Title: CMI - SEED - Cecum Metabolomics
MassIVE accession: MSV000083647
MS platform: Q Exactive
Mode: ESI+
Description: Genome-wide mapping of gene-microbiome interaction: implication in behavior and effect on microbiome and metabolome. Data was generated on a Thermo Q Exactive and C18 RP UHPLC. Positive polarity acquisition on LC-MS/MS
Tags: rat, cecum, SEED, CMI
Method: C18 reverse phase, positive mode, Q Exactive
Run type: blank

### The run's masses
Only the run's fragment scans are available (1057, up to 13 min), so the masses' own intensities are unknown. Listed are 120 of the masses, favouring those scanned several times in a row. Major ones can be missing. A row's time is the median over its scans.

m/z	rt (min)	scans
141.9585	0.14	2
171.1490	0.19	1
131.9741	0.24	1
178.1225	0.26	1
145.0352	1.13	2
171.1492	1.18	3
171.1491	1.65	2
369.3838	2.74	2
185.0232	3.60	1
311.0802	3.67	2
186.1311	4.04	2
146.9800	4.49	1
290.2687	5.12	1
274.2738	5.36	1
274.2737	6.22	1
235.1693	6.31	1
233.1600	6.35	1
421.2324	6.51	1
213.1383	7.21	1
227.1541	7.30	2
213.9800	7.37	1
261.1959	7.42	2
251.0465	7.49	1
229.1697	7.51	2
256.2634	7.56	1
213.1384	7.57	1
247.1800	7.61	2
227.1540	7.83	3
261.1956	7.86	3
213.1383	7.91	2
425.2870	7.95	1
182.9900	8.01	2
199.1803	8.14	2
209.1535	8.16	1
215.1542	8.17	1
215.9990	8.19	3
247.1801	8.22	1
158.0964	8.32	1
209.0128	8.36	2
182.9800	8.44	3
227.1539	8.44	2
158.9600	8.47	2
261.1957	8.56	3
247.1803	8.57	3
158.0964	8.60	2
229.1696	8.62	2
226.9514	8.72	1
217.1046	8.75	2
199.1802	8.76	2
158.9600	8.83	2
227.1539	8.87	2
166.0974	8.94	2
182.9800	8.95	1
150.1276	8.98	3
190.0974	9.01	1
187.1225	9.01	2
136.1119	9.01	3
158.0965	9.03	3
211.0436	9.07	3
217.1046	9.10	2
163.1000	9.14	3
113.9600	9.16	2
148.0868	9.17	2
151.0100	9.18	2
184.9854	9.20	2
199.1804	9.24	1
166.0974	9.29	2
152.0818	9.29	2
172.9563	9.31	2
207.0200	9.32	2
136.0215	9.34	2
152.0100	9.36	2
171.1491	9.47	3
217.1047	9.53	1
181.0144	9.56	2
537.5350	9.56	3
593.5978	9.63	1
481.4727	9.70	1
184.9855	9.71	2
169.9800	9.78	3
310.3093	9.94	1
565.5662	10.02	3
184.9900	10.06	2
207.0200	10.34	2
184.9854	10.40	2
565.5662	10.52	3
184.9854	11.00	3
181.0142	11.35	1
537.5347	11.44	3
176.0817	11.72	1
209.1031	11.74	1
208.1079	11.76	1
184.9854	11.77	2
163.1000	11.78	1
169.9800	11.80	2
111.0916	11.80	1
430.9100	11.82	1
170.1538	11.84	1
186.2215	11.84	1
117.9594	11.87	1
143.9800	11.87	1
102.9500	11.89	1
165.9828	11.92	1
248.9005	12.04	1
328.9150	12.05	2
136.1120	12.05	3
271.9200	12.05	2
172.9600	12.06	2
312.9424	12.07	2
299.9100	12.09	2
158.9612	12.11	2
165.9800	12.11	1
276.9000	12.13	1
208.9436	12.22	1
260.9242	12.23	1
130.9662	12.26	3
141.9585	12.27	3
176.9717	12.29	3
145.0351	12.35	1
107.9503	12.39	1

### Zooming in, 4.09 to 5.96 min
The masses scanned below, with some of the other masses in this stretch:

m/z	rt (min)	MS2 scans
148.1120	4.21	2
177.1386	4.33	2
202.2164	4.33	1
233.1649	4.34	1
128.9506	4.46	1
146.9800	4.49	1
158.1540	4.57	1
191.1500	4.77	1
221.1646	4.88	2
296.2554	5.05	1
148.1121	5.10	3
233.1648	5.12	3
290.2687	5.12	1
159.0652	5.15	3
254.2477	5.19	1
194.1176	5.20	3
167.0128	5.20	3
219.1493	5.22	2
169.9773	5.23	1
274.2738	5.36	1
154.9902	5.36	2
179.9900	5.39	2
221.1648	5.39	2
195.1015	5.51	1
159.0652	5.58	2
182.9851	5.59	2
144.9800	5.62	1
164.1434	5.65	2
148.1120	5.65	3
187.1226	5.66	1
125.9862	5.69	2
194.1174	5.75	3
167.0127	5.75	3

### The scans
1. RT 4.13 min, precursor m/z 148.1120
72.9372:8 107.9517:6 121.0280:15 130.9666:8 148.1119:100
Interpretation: Best ion formula, uncertain: C10H14N+.

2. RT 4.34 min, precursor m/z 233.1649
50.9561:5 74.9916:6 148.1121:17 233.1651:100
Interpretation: Likely formula C14H20N2O ([M+H]+, ion C14H21N2O+). Confidence 0.85.
Fragment ions:
  m/z 148.1121 C10H14N+ (loss of C4H7NO)
  m/z 233.1651 precursor

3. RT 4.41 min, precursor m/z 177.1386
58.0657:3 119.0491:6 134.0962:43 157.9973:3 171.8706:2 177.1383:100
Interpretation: Likely formula C11H16N2 ([M+H]+, ion C11H17N2+). Confidence 0.91.
Fragment ions:
  m/z 58.0657 C3H8N+ (loss of C8H9N)
  m/z 134.0962 C9H12N+ (loss of C2H5N)
  m/z 177.1383 precursor
Possible structures for C11H16N2 [M+H]+ (probability):
  1-(3-Methylphenyl)piperazine, Cc1cccc(N2CCNCC2)c1 0.18
  1-methyl-4-(pyrrol-1-ylmethyl)-3,6-dihydro-2H-pyridine, CN1CC=C(Cn2cccc2)CC1 0.04
  Ortho-Methylphenylpiperazine, Cc1ccccc1N1CCNCC1 0.03
  none of these 0.75

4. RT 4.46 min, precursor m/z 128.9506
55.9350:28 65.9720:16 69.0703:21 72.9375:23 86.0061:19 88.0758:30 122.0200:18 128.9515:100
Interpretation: Likely iron adduct ion: FeC2H3NO2+. A better scan would help confirm this. Confidence 0.95.

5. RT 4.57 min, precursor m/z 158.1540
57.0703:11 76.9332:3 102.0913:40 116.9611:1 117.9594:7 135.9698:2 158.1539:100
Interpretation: Likely formula C9H19NO ([M+H]+, ion C9H20NO+). Confidence 0.96.
Fragment ions:
  m/z 57.0703 C4H9+ (loss of C5H11NO)
  m/z 102.0913 C5H12NO+ (loss of C4H8)
  m/z 158.1539 precursor

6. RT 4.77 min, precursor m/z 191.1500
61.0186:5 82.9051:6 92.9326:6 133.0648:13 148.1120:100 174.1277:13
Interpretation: No annotation.

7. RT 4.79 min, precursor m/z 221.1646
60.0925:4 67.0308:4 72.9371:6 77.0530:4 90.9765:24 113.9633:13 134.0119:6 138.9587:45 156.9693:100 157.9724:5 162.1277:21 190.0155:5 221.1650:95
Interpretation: Reads as inorganic or metal-containing ion. Confidence 0.80.

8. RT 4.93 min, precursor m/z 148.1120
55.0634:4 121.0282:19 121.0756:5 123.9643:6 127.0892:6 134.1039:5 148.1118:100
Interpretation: Best ion formula, uncertain: C10H14N+.

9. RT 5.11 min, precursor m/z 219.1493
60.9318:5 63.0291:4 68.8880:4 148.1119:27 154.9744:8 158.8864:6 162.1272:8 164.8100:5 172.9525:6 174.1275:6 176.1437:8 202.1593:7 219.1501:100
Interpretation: Best ion formula, uncertain: C13H19N2O+. This ion alone may not settle the call. Confidence 0.58.
Fragment ions:
  m/z 148.1119 C10H14N+ (loss of C3H5NO)
  m/z 162.1272 C11H16N+ (loss of C2H3NO)
  m/z 174.1275 C12H16N+ (loss of CH3NO)
  m/z 176.1437 C12H18N+ (loss of HNCO)
  m/z 219.1501 precursor

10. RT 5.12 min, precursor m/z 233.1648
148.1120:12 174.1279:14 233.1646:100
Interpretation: Likely formula C14H20N2O ([M+H]+, ion C14H21N2O+). Confidence 0.89.
Fragment ions:
  m/z 148.1120 C10H14N+ (loss of C4H7NO)
  m/z 174.1279 C12H16N+ (loss of C2H5NO)
  m/z 233.1646 precursor

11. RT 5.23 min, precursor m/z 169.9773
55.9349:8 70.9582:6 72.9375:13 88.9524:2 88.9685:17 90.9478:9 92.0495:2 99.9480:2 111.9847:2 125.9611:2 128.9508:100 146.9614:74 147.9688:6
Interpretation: Reads as inorganic or metal-containing ion. Confidence 0.80.

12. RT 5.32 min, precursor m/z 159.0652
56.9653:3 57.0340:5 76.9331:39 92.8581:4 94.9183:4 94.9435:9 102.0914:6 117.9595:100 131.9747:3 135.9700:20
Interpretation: Reads as inorganic or metal-containing ion. Confidence 0.80.

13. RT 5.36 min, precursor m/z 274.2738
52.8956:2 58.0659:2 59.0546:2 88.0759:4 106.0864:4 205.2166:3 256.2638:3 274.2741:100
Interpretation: [M+H]+ of C16H35NO2; a weak lead is Lauryldiethanolamine, CCCCCCCCCCCCN(CCO)CCO or something close to it. Confidence 0.62.
Fragment ions:
  m/z 58.0659 C3H8N+
  m/z 88.0759 C4H10NO+ (loss of C12H26O)
  m/z 106.0864 C4H12NO2+ (loss of C12H24)
  m/z 256.2638 C16H34NO+ (loss of H2O)
  m/z 274.2741 precursor

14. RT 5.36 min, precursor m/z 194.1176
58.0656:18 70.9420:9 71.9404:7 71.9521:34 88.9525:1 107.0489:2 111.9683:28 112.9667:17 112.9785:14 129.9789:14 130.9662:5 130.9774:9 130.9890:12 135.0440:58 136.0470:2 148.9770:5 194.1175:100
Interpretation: Likely formula C11H16NO2 ([M]+, ion C11H16NO2+).

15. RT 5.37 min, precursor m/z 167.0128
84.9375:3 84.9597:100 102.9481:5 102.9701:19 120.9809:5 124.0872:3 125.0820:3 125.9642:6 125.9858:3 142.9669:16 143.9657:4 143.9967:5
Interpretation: Reads as inorganic or metal-containing ion. Confidence 0.80.

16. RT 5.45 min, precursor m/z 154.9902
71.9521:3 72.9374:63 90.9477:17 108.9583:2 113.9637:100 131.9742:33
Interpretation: Reads as inorganic or metal-containing ion. Confidence 0.80.

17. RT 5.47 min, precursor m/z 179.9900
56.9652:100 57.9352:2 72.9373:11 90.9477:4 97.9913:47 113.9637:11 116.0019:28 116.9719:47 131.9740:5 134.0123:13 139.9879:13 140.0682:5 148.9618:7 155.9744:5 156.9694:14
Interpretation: Reads as inorganic or metal-containing ion. Confidence 0.80.

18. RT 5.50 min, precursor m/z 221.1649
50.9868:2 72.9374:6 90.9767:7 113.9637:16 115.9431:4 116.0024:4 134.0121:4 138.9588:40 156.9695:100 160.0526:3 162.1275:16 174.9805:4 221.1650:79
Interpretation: Reads as inorganic or metal-containing ion. Confidence 0.80.

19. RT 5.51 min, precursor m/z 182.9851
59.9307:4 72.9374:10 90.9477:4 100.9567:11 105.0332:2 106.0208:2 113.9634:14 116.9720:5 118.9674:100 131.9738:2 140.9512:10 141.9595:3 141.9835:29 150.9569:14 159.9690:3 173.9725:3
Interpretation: Reads as inorganic or metal-containing ion. Confidence 0.80.

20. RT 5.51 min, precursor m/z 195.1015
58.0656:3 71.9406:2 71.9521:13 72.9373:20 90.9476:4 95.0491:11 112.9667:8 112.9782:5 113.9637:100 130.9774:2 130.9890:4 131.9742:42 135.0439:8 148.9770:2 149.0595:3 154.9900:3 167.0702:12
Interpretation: Likely formula C11H14O3 ([M+H]+, ion C11H15O3+). Much of the strong signal is not assigned to this ion.

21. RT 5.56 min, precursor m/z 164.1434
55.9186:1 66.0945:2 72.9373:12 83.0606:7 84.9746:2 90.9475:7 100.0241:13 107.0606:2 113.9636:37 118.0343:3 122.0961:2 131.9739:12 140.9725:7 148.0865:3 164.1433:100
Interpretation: Reads as inorganic or metal-containing ion. A better scan would help confirm this. Confidence 0.78.

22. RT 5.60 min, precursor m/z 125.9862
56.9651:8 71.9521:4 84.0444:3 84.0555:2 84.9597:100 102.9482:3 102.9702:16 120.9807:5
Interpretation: Likely calcium adduct ion: CaC3H4NO2+. Confidence 0.65.

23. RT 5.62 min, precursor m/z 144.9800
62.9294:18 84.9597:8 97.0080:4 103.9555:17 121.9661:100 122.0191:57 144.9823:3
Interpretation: Reads as inorganic or metal-containing ion. Confidence 0.80.

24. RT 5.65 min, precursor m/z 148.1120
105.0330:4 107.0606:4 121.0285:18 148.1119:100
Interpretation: Composition C10H14N+; not identified further. A better scan would help confirm this.

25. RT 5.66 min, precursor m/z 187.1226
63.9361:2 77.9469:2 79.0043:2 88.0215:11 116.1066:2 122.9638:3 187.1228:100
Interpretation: Best ion formula, uncertain: C12H15N2+. A better scan would help confirm this.

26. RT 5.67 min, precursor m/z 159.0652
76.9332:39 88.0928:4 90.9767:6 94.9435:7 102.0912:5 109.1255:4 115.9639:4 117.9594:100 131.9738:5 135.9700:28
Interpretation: Reads as inorganic or metal-containing ion. Confidence 0.80.

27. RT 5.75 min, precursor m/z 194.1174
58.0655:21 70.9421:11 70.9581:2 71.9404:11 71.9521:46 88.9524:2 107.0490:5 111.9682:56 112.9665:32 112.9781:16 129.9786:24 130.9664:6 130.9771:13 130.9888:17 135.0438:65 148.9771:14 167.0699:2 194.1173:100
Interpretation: Likely formula C11H16NO2 ([M]+, ion C11H16NO2+). Much of the strong signal is not assigned to this ion.

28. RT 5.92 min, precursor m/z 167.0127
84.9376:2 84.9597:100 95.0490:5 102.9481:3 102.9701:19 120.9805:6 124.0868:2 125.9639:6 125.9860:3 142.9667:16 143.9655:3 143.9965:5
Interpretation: Reads as inorganic or metal-containing ion. Confidence 0.80.

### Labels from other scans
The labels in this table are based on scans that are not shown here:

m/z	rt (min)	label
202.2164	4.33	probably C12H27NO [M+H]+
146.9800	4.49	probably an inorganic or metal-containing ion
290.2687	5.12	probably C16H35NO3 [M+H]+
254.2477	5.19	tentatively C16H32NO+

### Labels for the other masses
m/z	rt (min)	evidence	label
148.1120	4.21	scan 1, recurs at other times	tentatively C10H14N+ (perhaps background, or a peak's tail)
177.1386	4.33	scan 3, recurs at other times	probably C11H16N2 [M+H]+ (perhaps background, or a peak's tail)
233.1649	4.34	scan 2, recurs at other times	probably C14H20N2O [M+H]+ (perhaps background, or a peak's tail)
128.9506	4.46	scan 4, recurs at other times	probably an iron adduct ion (perhaps background, or a peak's tail)
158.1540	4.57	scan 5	probably C9H19NO [M+H]+
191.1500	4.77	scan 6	not assigned
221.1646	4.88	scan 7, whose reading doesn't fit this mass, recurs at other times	not assigned (perhaps background, or a peak's tail)
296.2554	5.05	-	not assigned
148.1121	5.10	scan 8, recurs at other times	tentatively C10H14N+ (perhaps background, or a peak's tail)
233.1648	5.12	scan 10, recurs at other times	probably C14H20N2O [M+H]+ (perhaps background, or a peak's tail)
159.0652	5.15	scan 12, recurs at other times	probably an inorganic or metal-containing ion (perhaps background, or a peak's tail)
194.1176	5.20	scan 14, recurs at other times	probably C11H16NO2 [M]+ (perhaps background, or a peak's tail)
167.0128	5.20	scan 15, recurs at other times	probably an inorganic or metal-containing ion (perhaps background, or a peak's tail)
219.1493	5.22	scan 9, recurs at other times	tentatively C13H19N2O+ (perhaps background, or a peak's tail)
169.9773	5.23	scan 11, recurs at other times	probably an inorganic or metal-containing ion (perhaps background, or a peak's tail)
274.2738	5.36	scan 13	tentatively Lauryldiethanolamine or an isomer, C16H35NO2 [M+H]+, usually a lab contaminant
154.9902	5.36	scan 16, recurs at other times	probably an inorganic or metal-containing ion (perhaps background, or a peak's tail)
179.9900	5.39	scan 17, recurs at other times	probably an inorganic or metal-containing ion (perhaps background, or a peak's tail)
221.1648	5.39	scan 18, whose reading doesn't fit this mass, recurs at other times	not assigned (perhaps background, or a peak's tail)
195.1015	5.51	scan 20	probably C11H14O3 [M+H]+ (the spectrum may be mixed)
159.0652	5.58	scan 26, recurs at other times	probably an inorganic or metal-containing ion (perhaps background, or a peak's tail)
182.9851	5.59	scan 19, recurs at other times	probably an inorganic or metal-containing ion (perhaps background, or a peak's tail)
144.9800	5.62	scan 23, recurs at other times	probably an inorganic or metal-containing ion (perhaps background, or a peak's tail)
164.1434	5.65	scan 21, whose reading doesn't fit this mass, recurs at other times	not assigned (perhaps background, or a peak's tail)
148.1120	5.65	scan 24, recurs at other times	probably C10H14N+ (perhaps background, or a peak's tail)
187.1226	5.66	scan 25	tentatively C12H15N2+
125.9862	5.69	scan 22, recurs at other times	probably a calcium adduct ion (perhaps background, or a peak's tail)
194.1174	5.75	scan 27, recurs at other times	probably C11H16NO2 [M]+ (the spectrum may be mixed) (perhaps background, or a peak's tail)
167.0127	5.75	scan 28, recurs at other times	probably an inorganic or metal-containing ion (perhaps background, or a peak's tail)